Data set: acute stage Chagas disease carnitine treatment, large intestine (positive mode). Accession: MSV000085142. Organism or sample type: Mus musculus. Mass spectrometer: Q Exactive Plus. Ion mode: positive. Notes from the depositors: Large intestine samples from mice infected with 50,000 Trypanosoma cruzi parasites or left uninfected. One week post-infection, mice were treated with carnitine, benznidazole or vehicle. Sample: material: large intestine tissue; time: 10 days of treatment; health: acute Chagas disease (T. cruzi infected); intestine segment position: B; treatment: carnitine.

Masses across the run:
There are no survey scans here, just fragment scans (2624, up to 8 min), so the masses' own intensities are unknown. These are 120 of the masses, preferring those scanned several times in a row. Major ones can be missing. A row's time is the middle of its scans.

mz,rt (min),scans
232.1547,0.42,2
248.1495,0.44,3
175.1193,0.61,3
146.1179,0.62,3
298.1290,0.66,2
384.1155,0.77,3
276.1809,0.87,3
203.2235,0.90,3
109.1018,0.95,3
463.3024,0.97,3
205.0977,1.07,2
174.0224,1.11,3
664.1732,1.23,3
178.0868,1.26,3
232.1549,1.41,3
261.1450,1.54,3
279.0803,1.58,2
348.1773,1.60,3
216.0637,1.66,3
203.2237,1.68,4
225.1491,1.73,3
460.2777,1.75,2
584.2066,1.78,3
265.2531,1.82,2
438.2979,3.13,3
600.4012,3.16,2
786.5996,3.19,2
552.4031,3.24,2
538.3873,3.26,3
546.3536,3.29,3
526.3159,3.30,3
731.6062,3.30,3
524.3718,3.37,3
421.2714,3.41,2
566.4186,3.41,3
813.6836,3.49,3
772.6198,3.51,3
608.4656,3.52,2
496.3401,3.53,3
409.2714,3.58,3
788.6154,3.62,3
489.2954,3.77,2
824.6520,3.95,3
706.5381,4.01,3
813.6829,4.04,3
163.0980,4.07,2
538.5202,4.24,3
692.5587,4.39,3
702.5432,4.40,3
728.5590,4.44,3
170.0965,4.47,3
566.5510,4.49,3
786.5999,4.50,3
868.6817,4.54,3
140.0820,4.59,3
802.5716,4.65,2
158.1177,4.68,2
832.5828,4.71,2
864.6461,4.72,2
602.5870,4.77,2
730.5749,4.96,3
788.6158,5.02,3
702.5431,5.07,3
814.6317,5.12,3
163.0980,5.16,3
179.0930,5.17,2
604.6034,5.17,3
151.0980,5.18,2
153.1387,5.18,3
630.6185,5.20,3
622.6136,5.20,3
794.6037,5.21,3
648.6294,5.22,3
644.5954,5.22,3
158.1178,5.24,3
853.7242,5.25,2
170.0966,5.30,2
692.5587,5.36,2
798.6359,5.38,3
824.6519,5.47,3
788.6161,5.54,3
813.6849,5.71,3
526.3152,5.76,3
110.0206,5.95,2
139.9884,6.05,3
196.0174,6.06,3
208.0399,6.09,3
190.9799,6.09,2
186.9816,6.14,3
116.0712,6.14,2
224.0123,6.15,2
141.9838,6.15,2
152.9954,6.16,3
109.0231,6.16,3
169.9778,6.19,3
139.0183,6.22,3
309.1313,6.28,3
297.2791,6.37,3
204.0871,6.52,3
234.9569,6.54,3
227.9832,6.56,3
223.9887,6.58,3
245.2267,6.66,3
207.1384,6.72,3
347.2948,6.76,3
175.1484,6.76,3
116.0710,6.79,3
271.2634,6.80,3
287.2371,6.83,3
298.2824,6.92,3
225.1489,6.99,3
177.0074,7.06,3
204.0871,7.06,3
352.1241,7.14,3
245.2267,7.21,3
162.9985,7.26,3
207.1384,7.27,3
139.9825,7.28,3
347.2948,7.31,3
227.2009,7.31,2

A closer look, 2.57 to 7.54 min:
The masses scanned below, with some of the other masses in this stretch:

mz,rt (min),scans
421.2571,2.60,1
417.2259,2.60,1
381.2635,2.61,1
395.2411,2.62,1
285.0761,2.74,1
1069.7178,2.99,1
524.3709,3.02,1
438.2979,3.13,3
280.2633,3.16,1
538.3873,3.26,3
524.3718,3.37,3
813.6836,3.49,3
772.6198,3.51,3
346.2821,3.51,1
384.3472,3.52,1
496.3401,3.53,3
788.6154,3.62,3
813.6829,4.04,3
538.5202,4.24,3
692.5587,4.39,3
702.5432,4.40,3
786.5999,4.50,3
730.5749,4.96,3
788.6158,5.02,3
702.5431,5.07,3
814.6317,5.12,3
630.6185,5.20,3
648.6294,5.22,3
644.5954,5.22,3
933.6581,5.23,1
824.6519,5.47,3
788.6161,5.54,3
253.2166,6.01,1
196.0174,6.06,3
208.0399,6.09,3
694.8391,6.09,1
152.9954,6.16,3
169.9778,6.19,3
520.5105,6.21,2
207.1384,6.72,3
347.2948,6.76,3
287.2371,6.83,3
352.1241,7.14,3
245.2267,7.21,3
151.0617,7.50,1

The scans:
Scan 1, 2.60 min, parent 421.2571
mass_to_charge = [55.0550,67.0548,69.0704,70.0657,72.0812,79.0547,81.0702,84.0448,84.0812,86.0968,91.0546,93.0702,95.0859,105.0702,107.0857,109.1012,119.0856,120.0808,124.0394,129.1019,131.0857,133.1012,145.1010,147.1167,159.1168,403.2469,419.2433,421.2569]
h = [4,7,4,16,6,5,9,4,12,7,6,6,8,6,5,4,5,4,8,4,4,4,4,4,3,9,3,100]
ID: Precursor loses H2O to 403.2469. Low-mass fragments fit 95.0859 C7H11+, 86.0968 C5H12N+, 84.0812 C5H10N+, 81.0702 C6H9+, 70.0657 C4H8N+. Tentative formulas, best first: C19H37N2O8+, score 0.22. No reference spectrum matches.

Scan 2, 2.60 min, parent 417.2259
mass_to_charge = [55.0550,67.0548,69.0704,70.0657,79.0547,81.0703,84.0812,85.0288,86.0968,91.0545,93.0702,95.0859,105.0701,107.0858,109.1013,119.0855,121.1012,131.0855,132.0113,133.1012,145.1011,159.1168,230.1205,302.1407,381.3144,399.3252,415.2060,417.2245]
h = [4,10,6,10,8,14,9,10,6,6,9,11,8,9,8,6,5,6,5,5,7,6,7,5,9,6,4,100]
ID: Low-mass fragments fit 95.0859 C7H11+, 85.0288 C4H5O2+, 81.0703 C6H9+, 70.0657 C4H8N+, 67.0548 C5H7+. No formula scored well. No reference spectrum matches.

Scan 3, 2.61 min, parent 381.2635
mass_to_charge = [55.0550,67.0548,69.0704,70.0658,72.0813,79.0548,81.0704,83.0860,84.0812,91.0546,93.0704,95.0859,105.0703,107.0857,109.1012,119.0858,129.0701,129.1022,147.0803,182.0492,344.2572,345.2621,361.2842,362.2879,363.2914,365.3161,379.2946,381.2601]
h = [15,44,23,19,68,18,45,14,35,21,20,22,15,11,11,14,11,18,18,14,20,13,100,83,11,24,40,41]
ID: Low-mass fragments fit 84.0812 C5H10N+, 81.0704 C6H9+, 72.0813 C4H10N+, 69.0704 C5H9+, 67.0548 C5H7+. No formula scored well. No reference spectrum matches.

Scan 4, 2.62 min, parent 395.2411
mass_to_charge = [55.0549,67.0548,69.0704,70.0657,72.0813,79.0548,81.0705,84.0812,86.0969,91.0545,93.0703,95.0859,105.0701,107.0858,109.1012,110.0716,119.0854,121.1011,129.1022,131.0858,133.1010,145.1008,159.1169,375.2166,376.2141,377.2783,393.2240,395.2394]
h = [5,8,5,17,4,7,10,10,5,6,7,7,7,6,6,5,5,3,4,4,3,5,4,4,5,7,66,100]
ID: Low-mass fragments fit 84.0812 C5H10N+, 81.0705 C6H9+, 79.0548 C6H7+, 70.0657 C4H8N+, 67.0548 C5H7+. No formula scored well. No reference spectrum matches.

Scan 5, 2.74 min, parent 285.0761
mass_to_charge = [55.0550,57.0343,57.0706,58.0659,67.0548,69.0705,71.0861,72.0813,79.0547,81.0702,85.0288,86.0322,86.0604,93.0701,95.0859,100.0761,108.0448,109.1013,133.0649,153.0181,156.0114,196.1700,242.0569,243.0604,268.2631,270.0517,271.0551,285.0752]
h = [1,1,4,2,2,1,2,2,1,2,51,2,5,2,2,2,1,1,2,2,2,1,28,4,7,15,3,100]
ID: Tentatively Acacetin, COc1ccc(-c2cc(=O)c3c(O)cc(O)cc3o2)cc1 or a related isomer (C16H12O5, [M+H]+). Confidence 0.60.
Ranked candidates for C16H12O5 [M+H]+:
  Acacetin, COc1ccc(-c2cc(=O)c3c(O)cc(O)cc3o2)cc1 (0.14)
  other (0.86)

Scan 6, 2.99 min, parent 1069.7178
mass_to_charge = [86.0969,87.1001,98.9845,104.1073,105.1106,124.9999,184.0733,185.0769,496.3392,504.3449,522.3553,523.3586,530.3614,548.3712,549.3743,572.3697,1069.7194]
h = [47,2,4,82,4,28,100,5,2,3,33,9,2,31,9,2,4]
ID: Likely the lipid LPC 18:0 (C26H54NO7P, [2M+Na]+). This ion alone may not settle the call. Confidence 0.84.

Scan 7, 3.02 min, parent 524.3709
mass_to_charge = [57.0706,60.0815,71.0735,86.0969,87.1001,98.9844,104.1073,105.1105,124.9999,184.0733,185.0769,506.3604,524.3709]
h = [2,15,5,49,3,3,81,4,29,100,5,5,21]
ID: Appears at about the same time as scan 6, and the two masses fit one molecule, C26H54NO7P, as [2M+Na]+ there and [M+H]+ here. Peaks explained: 184.0733 C5H15NO4P+, 104.1073 C5H14NO+. Level 3: LPC 18:0 | C26H54NO7P | [M+H]+.

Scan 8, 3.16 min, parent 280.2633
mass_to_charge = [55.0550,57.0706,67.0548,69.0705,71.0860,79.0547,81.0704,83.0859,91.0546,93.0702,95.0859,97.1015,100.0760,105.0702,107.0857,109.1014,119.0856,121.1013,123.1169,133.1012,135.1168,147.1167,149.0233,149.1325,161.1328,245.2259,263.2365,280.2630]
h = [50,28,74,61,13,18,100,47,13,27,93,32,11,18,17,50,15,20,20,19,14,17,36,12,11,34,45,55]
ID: Precursor loses NH3 to 263.2365, H2O + NH3 to 245.2259. Tentatively the lipid FA 18:2 amide (C18H33NO, [M+H]+). Confidence 0.66.

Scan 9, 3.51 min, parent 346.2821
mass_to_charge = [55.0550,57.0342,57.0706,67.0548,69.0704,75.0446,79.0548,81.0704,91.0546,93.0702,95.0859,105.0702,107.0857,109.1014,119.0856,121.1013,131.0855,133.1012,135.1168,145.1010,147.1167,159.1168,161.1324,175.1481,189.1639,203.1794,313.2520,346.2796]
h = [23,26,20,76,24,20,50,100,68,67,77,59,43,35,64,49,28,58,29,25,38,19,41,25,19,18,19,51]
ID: Tentative composition C23H37O2+. The selected precursor is its M+1 isotope peak. Confidence 0.89.

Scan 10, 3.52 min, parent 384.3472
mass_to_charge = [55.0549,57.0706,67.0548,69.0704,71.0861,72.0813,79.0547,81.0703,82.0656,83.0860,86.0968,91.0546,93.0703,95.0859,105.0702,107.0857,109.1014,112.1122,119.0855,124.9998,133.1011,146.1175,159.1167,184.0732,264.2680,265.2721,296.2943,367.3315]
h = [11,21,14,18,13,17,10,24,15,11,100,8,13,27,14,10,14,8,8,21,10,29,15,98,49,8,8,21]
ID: Low-mass fragments fit 95.0859 C7H11+, 86.0968 C5H12N+, 81.0703 C6H9+, 69.0704 C5H9+, 57.0706 C4H9+. No formula scored well. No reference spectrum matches.

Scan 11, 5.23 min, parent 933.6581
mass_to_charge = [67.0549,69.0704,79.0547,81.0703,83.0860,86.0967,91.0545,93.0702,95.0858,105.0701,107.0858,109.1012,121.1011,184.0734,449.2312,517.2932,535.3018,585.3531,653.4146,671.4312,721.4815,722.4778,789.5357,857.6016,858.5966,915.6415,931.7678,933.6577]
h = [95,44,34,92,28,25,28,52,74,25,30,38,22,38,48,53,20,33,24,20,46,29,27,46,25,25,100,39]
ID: Low-mass fragments fit 95.0858 C7H11+, 93.0702 C7H9+, 81.0703 C6H9+, 69.0704 C5H9+, 67.0549 C5H7+. No formula scored well. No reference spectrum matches.

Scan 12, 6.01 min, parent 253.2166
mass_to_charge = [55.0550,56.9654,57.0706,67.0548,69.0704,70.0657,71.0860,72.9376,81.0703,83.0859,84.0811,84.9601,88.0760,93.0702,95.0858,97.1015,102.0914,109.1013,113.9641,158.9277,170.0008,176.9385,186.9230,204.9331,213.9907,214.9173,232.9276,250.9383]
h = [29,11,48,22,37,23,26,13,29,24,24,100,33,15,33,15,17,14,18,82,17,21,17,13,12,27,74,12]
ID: Low-mass fragments fit 95.0858 C7H11+, 81.0703 C6H9+, 69.0704 C5H9+, 57.0706 C4H9+, 55.0550 C4H7+. No formula scored well. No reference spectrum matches.

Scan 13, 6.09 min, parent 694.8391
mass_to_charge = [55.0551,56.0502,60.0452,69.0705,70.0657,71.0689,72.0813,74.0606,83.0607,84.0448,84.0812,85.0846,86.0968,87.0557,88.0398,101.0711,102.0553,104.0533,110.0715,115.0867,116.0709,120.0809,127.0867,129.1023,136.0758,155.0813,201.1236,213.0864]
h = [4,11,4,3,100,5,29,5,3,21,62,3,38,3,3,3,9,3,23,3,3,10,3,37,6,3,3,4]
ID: Low-mass fragments fit 110.0715 C5H8N3+, 86.0968 C5H12N+, 84.0812 C5H10N+, 72.0813 C4H10N+, 70.0657 C4H8N+. No formula scored well. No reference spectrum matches.

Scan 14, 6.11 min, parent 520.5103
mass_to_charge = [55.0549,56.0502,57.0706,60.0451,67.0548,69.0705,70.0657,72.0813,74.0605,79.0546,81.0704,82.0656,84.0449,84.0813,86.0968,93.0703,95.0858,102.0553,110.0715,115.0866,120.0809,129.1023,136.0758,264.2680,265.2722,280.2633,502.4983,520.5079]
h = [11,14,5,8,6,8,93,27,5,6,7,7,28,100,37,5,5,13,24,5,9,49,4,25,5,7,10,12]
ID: Assigned ions: 84.0813 C5H10N+, 70.0657 C4H8N+. Likely formula C34H67NO3 ([M+H-H2O]+, ion C34H66NO2+). Confidence 0.71.

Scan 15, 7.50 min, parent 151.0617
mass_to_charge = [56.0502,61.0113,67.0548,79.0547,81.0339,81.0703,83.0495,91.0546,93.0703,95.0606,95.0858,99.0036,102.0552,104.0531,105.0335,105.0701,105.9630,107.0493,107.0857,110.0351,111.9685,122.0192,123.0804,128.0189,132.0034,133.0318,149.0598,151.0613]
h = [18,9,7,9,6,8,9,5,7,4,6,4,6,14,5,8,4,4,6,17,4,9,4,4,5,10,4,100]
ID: Fragments: 110.0351 C4H4N3O+, 95.0606 C5H7N2+, 56.0502 C3H6N+. The ion is C6H7N4O+.

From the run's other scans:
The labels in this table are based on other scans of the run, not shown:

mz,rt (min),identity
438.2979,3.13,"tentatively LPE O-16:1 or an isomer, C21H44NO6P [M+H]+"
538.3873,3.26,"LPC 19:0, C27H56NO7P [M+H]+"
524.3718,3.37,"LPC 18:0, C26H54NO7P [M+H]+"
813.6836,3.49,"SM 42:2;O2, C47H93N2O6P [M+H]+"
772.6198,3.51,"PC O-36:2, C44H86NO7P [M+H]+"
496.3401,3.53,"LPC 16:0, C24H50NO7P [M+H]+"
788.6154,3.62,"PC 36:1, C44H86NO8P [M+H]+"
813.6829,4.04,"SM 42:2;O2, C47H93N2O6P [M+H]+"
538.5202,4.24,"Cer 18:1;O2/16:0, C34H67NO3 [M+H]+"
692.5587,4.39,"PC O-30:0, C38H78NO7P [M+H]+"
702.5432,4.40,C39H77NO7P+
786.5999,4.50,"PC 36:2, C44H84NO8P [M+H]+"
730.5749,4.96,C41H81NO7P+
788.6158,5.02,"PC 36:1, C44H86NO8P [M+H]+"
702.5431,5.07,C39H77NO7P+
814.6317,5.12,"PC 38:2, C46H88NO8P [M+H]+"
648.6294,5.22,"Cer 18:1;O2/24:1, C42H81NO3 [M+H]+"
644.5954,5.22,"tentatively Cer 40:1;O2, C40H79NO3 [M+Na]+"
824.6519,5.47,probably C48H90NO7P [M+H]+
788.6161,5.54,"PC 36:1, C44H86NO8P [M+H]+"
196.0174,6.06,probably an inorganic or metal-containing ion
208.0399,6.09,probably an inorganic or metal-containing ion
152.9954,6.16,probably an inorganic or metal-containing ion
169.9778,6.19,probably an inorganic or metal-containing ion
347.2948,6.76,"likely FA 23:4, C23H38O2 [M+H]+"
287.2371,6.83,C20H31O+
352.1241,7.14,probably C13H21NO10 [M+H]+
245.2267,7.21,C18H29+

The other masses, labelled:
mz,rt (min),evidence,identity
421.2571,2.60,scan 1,unknown
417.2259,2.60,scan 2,unknown
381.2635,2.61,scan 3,unknown
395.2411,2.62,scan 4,unknown
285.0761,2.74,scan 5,"tentatively Acacetin or an isomer, C16H12O5 [M+H]+"
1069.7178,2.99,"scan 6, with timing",probably [2M+Na]+ of the molecule that gives 524.3709 (LPC 18:0)
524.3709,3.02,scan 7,"LPC 18:0, C26H54NO7P [M+H]+"
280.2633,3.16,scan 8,"tentatively FA 18:2 amide, C18H33NO [M+H]+"
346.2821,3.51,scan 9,perhaps an isotope peak of C23H37O2+
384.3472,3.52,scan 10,unknown
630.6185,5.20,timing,probably [M+H-H2O]+ of the molecule that gives 648.6294 (Cer 18:1;O2/24:1)
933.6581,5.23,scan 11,unknown
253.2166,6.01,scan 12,unknown
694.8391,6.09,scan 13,unknown
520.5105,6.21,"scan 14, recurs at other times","probably C34H67NO3 [M+H-H2O]+ (perhaps background, or a peak's tail)"
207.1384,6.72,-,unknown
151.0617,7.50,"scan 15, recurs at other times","probably C6H7N4O+ (perhaps background, or a peak's tail)"

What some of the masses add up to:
- At 3.02 min, 2 masses probably come from one molecule, LPC 18:0 (C26H54NO7P): 524.3709 [M+H]+ and 1069.7178 [2M+Na]+.
- At 5.22 min, 2 masses probably come from one molecule, Cer 18:1;O2/24:1 (C42H81NO3): 648.6294 [M+H]+ and 630.6185 [M+H-H2O]+.